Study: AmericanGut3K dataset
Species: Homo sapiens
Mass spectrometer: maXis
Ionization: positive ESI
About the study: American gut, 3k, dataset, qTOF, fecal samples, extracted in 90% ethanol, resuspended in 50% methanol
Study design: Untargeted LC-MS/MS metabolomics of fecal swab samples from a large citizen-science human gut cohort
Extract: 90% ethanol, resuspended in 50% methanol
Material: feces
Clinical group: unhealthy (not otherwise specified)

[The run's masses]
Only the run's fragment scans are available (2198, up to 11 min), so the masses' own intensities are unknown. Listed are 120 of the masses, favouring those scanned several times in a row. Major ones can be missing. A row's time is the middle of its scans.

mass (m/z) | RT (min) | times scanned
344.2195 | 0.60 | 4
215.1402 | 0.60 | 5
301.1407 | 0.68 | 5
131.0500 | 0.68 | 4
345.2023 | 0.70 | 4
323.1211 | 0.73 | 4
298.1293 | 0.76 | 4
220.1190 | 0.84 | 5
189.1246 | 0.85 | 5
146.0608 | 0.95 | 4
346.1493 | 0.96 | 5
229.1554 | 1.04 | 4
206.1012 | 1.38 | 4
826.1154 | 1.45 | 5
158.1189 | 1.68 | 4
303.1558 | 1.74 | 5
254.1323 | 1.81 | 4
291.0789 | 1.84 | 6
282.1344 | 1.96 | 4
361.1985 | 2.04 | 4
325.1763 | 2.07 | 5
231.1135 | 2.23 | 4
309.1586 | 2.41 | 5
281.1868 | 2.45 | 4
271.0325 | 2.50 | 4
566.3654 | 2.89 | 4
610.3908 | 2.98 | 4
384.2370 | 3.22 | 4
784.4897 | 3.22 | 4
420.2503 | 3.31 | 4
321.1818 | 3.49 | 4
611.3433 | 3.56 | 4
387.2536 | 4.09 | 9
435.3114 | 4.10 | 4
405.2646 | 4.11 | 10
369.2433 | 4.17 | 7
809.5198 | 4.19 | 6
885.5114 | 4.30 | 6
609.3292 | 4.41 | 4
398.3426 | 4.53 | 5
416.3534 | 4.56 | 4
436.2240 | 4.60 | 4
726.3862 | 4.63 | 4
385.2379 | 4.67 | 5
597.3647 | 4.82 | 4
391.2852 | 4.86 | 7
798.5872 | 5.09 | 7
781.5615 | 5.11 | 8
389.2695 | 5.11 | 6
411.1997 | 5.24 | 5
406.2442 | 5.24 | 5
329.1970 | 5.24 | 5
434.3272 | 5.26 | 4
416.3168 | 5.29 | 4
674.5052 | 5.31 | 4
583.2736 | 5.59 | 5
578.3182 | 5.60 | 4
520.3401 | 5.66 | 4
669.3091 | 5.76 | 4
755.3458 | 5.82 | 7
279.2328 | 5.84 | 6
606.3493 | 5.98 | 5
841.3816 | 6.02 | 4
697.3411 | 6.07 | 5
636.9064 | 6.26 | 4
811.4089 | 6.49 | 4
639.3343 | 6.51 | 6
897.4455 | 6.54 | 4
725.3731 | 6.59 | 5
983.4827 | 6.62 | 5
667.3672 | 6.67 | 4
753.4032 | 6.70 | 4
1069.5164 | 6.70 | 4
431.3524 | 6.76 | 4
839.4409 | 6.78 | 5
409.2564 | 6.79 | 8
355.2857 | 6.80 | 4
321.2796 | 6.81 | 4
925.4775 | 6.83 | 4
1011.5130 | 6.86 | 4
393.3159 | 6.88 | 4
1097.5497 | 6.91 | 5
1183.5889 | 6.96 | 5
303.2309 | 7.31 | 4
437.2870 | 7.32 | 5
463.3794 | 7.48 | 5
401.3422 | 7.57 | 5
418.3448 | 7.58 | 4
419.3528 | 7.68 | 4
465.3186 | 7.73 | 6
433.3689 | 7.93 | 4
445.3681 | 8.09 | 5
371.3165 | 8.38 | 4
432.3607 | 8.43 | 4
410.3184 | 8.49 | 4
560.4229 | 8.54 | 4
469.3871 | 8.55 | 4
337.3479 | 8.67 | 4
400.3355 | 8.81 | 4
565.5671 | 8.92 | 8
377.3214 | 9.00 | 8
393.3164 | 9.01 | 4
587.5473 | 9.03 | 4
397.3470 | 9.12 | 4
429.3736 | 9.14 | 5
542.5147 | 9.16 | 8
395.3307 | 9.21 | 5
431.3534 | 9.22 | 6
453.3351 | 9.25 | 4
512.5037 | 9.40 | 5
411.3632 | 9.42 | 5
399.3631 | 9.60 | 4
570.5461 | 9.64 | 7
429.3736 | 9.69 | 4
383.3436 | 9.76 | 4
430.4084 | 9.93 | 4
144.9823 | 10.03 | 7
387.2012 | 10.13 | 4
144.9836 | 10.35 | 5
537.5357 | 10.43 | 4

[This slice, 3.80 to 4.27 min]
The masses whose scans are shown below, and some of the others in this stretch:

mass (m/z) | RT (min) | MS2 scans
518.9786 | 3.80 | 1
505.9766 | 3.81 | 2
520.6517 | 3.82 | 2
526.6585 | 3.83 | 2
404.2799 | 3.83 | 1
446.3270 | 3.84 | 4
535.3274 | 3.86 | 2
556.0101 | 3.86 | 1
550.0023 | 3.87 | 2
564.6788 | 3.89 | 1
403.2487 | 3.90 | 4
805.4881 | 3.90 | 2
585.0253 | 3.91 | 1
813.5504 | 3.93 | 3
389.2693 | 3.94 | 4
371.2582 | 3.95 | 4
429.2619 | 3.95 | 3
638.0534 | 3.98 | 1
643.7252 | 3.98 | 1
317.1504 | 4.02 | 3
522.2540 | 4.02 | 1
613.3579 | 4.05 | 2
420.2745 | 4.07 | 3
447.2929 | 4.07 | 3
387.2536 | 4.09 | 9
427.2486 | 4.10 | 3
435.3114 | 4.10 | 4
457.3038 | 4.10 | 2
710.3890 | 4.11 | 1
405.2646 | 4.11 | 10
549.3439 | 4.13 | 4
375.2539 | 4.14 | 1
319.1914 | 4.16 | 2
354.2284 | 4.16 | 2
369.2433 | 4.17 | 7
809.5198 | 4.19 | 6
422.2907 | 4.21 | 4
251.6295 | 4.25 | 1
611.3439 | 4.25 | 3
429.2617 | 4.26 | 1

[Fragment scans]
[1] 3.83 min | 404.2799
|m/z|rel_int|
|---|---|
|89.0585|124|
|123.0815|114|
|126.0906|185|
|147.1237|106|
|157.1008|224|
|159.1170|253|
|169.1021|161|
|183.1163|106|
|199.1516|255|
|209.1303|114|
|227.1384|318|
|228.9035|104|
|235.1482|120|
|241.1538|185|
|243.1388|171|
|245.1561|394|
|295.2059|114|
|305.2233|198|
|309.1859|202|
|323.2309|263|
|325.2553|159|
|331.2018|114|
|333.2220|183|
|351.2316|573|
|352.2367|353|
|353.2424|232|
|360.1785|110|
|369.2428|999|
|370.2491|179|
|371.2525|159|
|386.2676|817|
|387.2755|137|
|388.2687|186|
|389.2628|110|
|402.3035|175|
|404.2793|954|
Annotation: The ion is C24H38NO4+.

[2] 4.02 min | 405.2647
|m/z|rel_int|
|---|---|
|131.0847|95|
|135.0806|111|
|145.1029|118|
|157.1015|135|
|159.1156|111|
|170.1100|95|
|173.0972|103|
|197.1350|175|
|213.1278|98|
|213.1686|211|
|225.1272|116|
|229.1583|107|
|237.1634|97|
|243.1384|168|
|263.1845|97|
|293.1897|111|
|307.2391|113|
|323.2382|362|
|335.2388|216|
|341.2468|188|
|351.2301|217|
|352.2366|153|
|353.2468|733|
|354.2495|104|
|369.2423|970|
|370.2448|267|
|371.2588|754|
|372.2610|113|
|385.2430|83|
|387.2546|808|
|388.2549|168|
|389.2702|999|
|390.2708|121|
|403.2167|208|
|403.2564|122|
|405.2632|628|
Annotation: Tentative composition C24H37O5+.

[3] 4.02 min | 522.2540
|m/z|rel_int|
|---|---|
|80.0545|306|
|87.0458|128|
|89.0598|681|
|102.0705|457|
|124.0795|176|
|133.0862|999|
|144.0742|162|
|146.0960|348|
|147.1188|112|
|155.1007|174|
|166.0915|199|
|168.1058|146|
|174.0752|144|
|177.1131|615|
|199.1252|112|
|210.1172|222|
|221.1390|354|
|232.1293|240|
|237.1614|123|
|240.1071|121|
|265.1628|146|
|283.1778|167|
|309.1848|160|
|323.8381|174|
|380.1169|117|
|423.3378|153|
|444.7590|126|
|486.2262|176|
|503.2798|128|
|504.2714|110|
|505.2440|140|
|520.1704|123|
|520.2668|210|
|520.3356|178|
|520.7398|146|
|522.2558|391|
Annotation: By mass alone: 89.0598 C4H9O2+.

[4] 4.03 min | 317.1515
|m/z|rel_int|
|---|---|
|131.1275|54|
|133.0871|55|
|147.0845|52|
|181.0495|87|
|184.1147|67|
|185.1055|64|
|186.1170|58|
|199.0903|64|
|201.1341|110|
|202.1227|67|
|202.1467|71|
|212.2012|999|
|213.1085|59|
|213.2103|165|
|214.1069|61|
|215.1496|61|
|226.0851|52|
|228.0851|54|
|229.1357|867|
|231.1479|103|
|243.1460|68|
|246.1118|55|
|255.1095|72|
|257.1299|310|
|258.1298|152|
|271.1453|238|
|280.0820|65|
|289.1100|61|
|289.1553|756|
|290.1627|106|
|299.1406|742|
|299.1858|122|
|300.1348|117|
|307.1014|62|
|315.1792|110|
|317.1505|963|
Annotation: Ion C17H21N2O4+, likely [M+H]+ of C17H20N2O4; structure open. This scan alone may not settle the call. (p = 0.82).
Annotated peaks:
317.1505 C17H21N2O4+ precursor
299.1406 C17H19N2O3+ (loss of H2O)
289.1553 C16H21N2O3+ (loss of CO)
271.1453 C16H19N2O2+ (loss of CH2O2)
257.1299 C15H17N2O2+ (loss of C2H4O2)
229.1357 C14H17N2O+ (loss of C3H4O3)
202.1227 C13H16NO+ (loss of C4H5NO3)
181.0495 C9H9O4+ (loss of C8H12N2)

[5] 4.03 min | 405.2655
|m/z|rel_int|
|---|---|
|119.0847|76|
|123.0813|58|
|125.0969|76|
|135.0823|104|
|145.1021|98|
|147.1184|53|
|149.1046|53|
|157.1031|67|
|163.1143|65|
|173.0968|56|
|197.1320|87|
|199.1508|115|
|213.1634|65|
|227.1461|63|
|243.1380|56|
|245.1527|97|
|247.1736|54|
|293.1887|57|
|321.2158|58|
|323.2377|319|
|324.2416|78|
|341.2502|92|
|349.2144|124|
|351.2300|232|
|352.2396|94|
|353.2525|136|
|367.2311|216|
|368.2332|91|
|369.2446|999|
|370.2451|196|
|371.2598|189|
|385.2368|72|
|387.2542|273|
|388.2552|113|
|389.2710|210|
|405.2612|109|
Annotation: The ion is C24H37O5+. This scan alone may not settle the call.

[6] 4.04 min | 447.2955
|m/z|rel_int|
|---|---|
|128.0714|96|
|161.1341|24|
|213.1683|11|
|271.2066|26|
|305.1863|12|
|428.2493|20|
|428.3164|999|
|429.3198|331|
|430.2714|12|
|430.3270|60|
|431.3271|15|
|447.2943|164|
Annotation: Tentative composition C21H44NaO8+. This ion alone may not settle the call. Some main peaks are unassigned, so the spectrum may be mixed.

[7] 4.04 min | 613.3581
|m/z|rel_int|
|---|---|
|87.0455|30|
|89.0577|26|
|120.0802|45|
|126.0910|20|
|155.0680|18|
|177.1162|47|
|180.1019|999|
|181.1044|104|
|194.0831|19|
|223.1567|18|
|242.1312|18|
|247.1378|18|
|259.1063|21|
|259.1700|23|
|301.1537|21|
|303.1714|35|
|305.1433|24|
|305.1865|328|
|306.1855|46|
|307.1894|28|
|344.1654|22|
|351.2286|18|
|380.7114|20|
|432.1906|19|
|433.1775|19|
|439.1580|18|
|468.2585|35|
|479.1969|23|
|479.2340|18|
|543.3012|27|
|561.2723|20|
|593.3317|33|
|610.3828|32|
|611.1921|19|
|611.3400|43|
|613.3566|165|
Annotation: Tentative composition C33H49N4O7+. (p = 0.70).
Annotated peaks:
613.3566 C33H49N4O7+ precursor
305.1865 C17H25N2O3+
180.1019 C10H14NO2+

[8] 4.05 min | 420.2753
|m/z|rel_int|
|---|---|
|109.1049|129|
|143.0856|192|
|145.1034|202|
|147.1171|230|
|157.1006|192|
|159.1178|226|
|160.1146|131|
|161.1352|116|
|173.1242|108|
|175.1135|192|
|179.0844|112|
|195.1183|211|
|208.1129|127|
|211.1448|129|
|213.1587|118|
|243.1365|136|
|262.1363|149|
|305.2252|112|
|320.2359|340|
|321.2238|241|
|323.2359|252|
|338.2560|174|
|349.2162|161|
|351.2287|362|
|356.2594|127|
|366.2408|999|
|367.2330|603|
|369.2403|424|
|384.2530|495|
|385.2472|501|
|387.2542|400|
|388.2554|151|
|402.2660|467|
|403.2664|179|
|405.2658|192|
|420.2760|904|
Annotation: The ion is C24H38NO5+.

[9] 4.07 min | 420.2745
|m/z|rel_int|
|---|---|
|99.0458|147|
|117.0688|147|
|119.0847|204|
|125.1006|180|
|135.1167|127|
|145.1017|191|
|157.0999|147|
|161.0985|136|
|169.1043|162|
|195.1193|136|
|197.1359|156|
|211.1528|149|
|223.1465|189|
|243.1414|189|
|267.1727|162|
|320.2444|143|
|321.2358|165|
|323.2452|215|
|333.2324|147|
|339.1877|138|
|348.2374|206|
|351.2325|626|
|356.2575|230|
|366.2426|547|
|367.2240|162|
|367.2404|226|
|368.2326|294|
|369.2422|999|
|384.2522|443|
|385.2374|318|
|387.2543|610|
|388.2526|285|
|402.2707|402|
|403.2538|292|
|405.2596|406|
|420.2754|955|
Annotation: Tentative composition C24H38NO5+.

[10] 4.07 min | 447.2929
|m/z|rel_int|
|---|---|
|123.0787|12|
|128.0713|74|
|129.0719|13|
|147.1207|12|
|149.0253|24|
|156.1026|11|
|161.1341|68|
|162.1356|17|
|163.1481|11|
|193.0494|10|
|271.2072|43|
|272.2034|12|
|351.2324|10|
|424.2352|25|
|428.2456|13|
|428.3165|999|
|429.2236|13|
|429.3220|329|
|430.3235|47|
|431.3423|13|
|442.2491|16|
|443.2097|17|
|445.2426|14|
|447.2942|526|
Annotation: Tentative composition C21H44NaO8+. This ion alone may not settle the call. Some main peaks are unassigned, so the spectrum may be mixed.

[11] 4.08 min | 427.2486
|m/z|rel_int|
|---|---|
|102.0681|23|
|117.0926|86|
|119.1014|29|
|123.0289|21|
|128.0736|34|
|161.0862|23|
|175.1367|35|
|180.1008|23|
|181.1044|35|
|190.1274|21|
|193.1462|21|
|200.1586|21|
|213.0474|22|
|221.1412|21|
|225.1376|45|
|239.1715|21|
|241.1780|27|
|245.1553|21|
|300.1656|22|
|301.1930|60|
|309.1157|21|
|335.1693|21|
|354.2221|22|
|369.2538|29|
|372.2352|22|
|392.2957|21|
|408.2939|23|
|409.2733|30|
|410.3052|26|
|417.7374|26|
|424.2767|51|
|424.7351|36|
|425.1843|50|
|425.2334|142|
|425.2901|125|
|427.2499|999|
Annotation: Tentative composition C26H35O5+. This scan alone may not settle the call.

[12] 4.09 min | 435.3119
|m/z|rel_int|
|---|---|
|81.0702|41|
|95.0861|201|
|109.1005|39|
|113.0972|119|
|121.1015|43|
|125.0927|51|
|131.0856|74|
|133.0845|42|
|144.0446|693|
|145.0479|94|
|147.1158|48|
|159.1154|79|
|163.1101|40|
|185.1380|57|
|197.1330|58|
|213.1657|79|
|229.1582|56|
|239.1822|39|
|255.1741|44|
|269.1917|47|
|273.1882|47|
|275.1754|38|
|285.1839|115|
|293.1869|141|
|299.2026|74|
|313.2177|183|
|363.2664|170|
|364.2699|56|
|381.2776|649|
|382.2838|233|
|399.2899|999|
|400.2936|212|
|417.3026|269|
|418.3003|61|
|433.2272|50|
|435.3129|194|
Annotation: The ion is C26H43O5+.

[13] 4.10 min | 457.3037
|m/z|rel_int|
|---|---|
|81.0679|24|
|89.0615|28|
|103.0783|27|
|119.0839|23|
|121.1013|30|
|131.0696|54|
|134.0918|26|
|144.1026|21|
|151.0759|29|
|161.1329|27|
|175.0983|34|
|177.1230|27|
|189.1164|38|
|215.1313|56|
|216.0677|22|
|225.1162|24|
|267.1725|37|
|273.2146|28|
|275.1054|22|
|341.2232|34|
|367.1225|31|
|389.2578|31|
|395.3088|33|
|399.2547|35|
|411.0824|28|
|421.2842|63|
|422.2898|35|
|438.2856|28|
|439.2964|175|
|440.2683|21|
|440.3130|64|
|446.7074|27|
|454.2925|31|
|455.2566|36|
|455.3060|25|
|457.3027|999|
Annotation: Losses from the precursor: H2O to 439.2964, 2 H2O to 421.2842. By mass alone: 161.1329 C12H17+, 121.1013 C9H13+.

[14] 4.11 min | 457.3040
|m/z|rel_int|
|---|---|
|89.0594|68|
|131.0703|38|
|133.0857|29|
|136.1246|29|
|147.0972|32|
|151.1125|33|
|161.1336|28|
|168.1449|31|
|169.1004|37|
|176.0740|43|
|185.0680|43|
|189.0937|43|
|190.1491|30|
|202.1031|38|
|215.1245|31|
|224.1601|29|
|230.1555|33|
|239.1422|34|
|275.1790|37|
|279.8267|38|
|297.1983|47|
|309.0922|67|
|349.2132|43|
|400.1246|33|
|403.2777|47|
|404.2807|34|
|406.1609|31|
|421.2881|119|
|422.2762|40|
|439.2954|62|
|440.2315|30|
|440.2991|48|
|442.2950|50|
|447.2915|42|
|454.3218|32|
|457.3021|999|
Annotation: Losses from the precursor: H2O to 439.2954. By mass alone: 161.1336 C12H17+, 89.0594 C4H9O2+.

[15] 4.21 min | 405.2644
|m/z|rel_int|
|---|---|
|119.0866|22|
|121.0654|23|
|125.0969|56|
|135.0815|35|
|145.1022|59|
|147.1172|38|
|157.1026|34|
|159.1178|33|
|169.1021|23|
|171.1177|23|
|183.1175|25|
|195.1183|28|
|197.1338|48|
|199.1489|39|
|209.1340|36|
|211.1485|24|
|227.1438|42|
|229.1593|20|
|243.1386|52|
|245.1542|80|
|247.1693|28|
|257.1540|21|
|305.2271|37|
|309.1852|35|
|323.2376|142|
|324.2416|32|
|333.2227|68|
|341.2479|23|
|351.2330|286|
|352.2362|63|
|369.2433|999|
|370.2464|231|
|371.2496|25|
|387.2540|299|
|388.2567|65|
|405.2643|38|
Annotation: Level 3: C24H36O5 | [M+H]+ | 3a-7,12-diketo-cholanic-acid or isomer | C12(C)C(=O)CC3C(C(=O)CC4CC(O)CCC43C)C1CCC2C(C)CCC(=O)O.
Annotated peaks:
405.2643 C24H37O5+ precursor
387.2540 C24H35O4+ (loss of H2O)
369.2433 C24H33O3+ (loss of 2 H2O)
351.2330 C24H31O2+ (loss of 3 H2O)
341.2479 C23H33O2+ (loss of CH2O2 + H2O)
333.2227 C24H29O+
323.2376 C23H31O+
309.1852 C21H25O2+
305.2271 C23H29+
243.1386 C16H19O2+ (loss of C8H18O3)
211.1485 C16H19+ (loss of C8H18O5)
199.1489 C15H19+
197.1338 C15H17+
195.1183 C15H15+

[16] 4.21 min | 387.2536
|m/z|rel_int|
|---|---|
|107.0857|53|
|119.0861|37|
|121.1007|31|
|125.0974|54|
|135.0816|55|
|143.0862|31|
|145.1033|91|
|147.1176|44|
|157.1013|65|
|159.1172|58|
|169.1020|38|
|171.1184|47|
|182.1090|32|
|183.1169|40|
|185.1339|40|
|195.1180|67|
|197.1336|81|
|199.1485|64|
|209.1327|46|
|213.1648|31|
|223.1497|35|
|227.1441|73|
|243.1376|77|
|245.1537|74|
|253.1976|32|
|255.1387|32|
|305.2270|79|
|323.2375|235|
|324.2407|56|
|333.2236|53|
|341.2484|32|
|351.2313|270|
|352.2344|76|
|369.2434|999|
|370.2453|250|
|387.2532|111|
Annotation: Elutes with scan 15, and together they fit one molecule, C24H36O5, as [M+H]+ there and [M+H-H2O]+ here. The ion is then C24H35O4+.
Annotated peaks:
387.2532 C24H35O4+ precursor
369.2434 C24H33O3+ (loss of H2O)
333.2236 C24H29O+ (loss of 3 H2O)
323.2375 C23H31O+ (loss of CH2O2 + H2O)
305.2270 C23H29+
245.1537 C16H21O2+ (loss of C8H14O2)
243.1376 C16H19O2+ (loss of C8H16O2)
227.1441 C16H19O+ (loss of C8H16O3)
209.1327 C16H17+ (loss of C8H18O4)
199.1485 C15H19+ (loss of C9H16O4)
197.1336 C15H17+ (loss of C9H18O4)
195.1180 C15H15+ (loss of C9H20O4)
183.1169 C14H15+
171.1184 C13H15+
159.1172 C12H15+
157.1013 C12H13+
147.1176 C11H15+
135.0816 C9H11O+
125.0974 C8H13O+
107.0857 C8H11+

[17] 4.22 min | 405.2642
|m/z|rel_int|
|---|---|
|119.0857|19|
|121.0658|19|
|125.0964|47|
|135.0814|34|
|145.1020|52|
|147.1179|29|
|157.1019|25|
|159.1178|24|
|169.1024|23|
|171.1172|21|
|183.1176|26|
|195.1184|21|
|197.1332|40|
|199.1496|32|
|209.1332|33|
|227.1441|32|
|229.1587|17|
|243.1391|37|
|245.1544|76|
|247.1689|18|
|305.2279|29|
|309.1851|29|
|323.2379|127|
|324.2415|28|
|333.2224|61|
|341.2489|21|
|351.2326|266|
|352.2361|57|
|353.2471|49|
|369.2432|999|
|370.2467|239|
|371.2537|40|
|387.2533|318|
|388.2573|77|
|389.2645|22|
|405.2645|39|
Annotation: [M+H]+ of C24H36O5. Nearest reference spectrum 3a-7,12-diketo-cholanic-acid, CC12CCC(O)CC1CC(=O)C1C2CC(=O)C2(C)C(C(C)CCC(=O)O)CCC12; the fit is partial, so an isomer is as likely. Could also be CC(CCC(=O)O)C1CCC2C3C(=O)C(=O)C4CC(O)CCC4(C)C3CCC12C.
Annotated peaks:
405.2645 C24H37O5+ precursor
387.2533 C24H35O4+ (loss of H2O)
369.2432 C24H33O3+ (loss of 2 H2O)
351.2326 C24H31O2+ (loss of 3 H2O)
341.2489 C23H33O2+ (loss of CH2O2 + H2O)
333.2224 C24H29O+
323.2379 C23H31O+
309.1851 C21H25O2+
305.2279 C23H29+
243.1391 C16H19O2+ (loss of C8H18O3)
199.1496 C15H19+
197.1332 C15H17+
195.1184 C15H15+

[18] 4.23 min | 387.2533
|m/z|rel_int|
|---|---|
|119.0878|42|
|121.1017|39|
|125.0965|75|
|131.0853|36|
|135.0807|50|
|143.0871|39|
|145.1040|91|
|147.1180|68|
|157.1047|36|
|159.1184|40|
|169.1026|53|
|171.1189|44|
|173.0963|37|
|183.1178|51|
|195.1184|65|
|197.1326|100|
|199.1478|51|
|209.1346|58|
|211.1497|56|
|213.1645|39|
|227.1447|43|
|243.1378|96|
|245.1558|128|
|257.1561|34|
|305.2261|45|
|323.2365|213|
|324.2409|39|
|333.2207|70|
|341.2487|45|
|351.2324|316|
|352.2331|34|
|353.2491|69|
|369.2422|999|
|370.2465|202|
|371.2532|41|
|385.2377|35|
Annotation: Elutes with scan 15, and together they fit one molecule, C24H36O5, as [M+H]+ there and [M+H-H2O]+ here. The ion is then C24H35O4+.
Annotated peaks:
369.2422 C24H33O3+ (loss of H2O)
351.2324 C24H31O2+ (loss of 2 H2O)
341.2487 C23H33O2+ (loss of CH2O2)
305.2261 C23H29+
245.1558 C16H21O2+ (loss of C8H14O2)
243.1378 C16H19O2+ (loss of C8H16O2)
227.1447 C16H19O+ (loss of C8H16O3)
211.1497 C16H19+ (loss of C8H16O4)
209.1346 C16H17+ (loss of C8H18O4)
197.1326 C15H17+ (loss of C9H18O4)
195.1184 C15H15+ (loss of C9H20O4)
183.1178 C14H15+
169.1026 C13H13+
147.1180 C11H15+
135.0807 C9H11O+
125.0965 C8H13O+

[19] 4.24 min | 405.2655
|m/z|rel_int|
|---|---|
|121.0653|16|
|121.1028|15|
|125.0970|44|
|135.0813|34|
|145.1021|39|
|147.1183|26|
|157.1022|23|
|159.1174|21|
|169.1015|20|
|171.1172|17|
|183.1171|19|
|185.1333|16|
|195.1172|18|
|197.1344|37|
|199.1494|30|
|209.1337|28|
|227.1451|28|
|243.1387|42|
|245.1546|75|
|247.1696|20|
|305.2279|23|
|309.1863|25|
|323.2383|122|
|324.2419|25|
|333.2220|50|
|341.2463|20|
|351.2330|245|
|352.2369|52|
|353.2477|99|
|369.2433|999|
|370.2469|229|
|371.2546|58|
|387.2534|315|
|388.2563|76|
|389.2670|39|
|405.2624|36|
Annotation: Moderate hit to 3a-7,12-diketo-cholanic-acid, CC(CCC(=O)O)C1CCC2C3C(=O)CC4CC(O)CCC4(C)C3CC(=O)C12C; C24H36O5 as [M+H]+. The formula is firmer than the structure. Could also be CC(CCC(=O)O)C1CCC2C3C(=O)C(=O)C4CC(O)CCC4(C)C3CCC12C.
Annotated peaks:
405.2624 C24H37O5+ precursor
387.2534 C24H35O4+ (loss of H2O)
369.2433 C24H33O3+ (loss of 2 H2O)
351.2330 C24H31O2+ (loss of 3 H2O)
333.2220 C24H29O+
323.2383 C23H31O+
309.1863 C21H25O2+
305.2279 C23H29+
243.1387 C16H19O2+ (loss of C8H18O3)
199.1494 C15H19+
197.1344 C15H17+
195.1172 C15H15+
185.1333 C14H17+

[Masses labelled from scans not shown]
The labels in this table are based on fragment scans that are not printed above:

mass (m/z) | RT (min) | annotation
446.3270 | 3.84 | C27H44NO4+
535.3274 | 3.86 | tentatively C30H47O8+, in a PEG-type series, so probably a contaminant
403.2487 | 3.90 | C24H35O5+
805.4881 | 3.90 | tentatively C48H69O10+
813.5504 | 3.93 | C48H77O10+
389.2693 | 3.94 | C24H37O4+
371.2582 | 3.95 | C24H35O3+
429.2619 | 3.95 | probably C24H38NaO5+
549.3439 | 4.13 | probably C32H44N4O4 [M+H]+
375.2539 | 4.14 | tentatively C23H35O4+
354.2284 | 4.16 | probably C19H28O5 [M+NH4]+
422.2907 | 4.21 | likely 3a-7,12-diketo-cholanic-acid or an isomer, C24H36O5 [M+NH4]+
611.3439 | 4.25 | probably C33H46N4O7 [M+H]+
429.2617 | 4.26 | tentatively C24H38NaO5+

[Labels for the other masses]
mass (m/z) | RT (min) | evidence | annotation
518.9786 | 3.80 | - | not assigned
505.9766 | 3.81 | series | probably an ethoxylated polymer, one of a series 44.026 Da apart in neutral mass
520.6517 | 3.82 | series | probably an ethoxylated polymer, one of a series 44.026 Da apart in neutral mass
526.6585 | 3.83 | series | probably an ethoxylated polymer, one of a series 44.026 Da apart in neutral mass
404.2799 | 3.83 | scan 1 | probably C24H38NO4+
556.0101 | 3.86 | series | probably an ethoxylated polymer, one of a series 44.026 Da apart in neutral mass
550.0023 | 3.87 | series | probably an ethoxylated polymer, one of a series 44.026 Da apart in neutral mass
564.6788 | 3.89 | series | probably an ethoxylated polymer, one of a series 44.026 Da apart in neutral mass
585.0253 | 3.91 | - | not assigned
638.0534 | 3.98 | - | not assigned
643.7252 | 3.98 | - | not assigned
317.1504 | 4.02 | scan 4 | probably C17H20N2O4 [M+H]+
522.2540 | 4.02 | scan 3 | not assigned
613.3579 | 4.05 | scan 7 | tentatively C33H49N4O7+
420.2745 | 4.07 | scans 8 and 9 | probably C24H38NO5+
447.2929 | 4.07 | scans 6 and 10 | tentatively C21H44NaO8+ (the spectrum may be mixed)
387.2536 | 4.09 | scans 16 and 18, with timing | probably [M+H-H2O]+ of the molecule that gives 405.2646 (tentatively 3a-7,12-diketo-cholanic-acid or an isomer)
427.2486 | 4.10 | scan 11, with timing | tentatively C26H35O5+, though it may just be [M+Na]+ of the molecule that gives 405.2646 (tentatively 3a-7,12-diketo-cholanic-acid or an isomer)
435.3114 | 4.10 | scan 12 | probably C26H43O5+
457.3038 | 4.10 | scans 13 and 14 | not assigned
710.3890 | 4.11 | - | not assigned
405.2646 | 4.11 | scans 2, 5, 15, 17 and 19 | tentatively 3a-7,12-diketo-cholanic-acid or an isomer, C24H36O5 [M+H]+
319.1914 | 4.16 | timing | probably [M+H-H2O]+ of the molecule that gives 354.2284 (C19H28O5)
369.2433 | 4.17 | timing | probably [M+H-2H2O]+ of the molecule that gives 422.2907 (likely 3a-7,12-diketo-cholanic-acid or an isomer)
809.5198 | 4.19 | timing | probably [2M+H]+ of the molecule that gives 422.2907 (likely 3a-7,12-diketo-cholanic-acid or an isomer)
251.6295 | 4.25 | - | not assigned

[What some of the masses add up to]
- At 4.11 min, 2 masses probably come from one molecule, tentatively 3a-7,12-diketo-cholanic-acid or an isomer (C24H36O5): 405.2646 [M+H]+ and 387.2536 [M+H-H2O]+.
- At 4.16 min, 2 masses probably come from one molecule, C19H28O5: 354.2284 [M+NH4]+ and 319.1914 [M+H-H2O]+.
- At 4.21 min, 3 masses probably come from one molecule, likely 3a-7,12-diketo-cholanic-acid or an isomer (C24H36O5): 422.2907 [M+NH4]+, 369.2433 [M+H-2H2O]+ and 809.5198 [2M+H]+.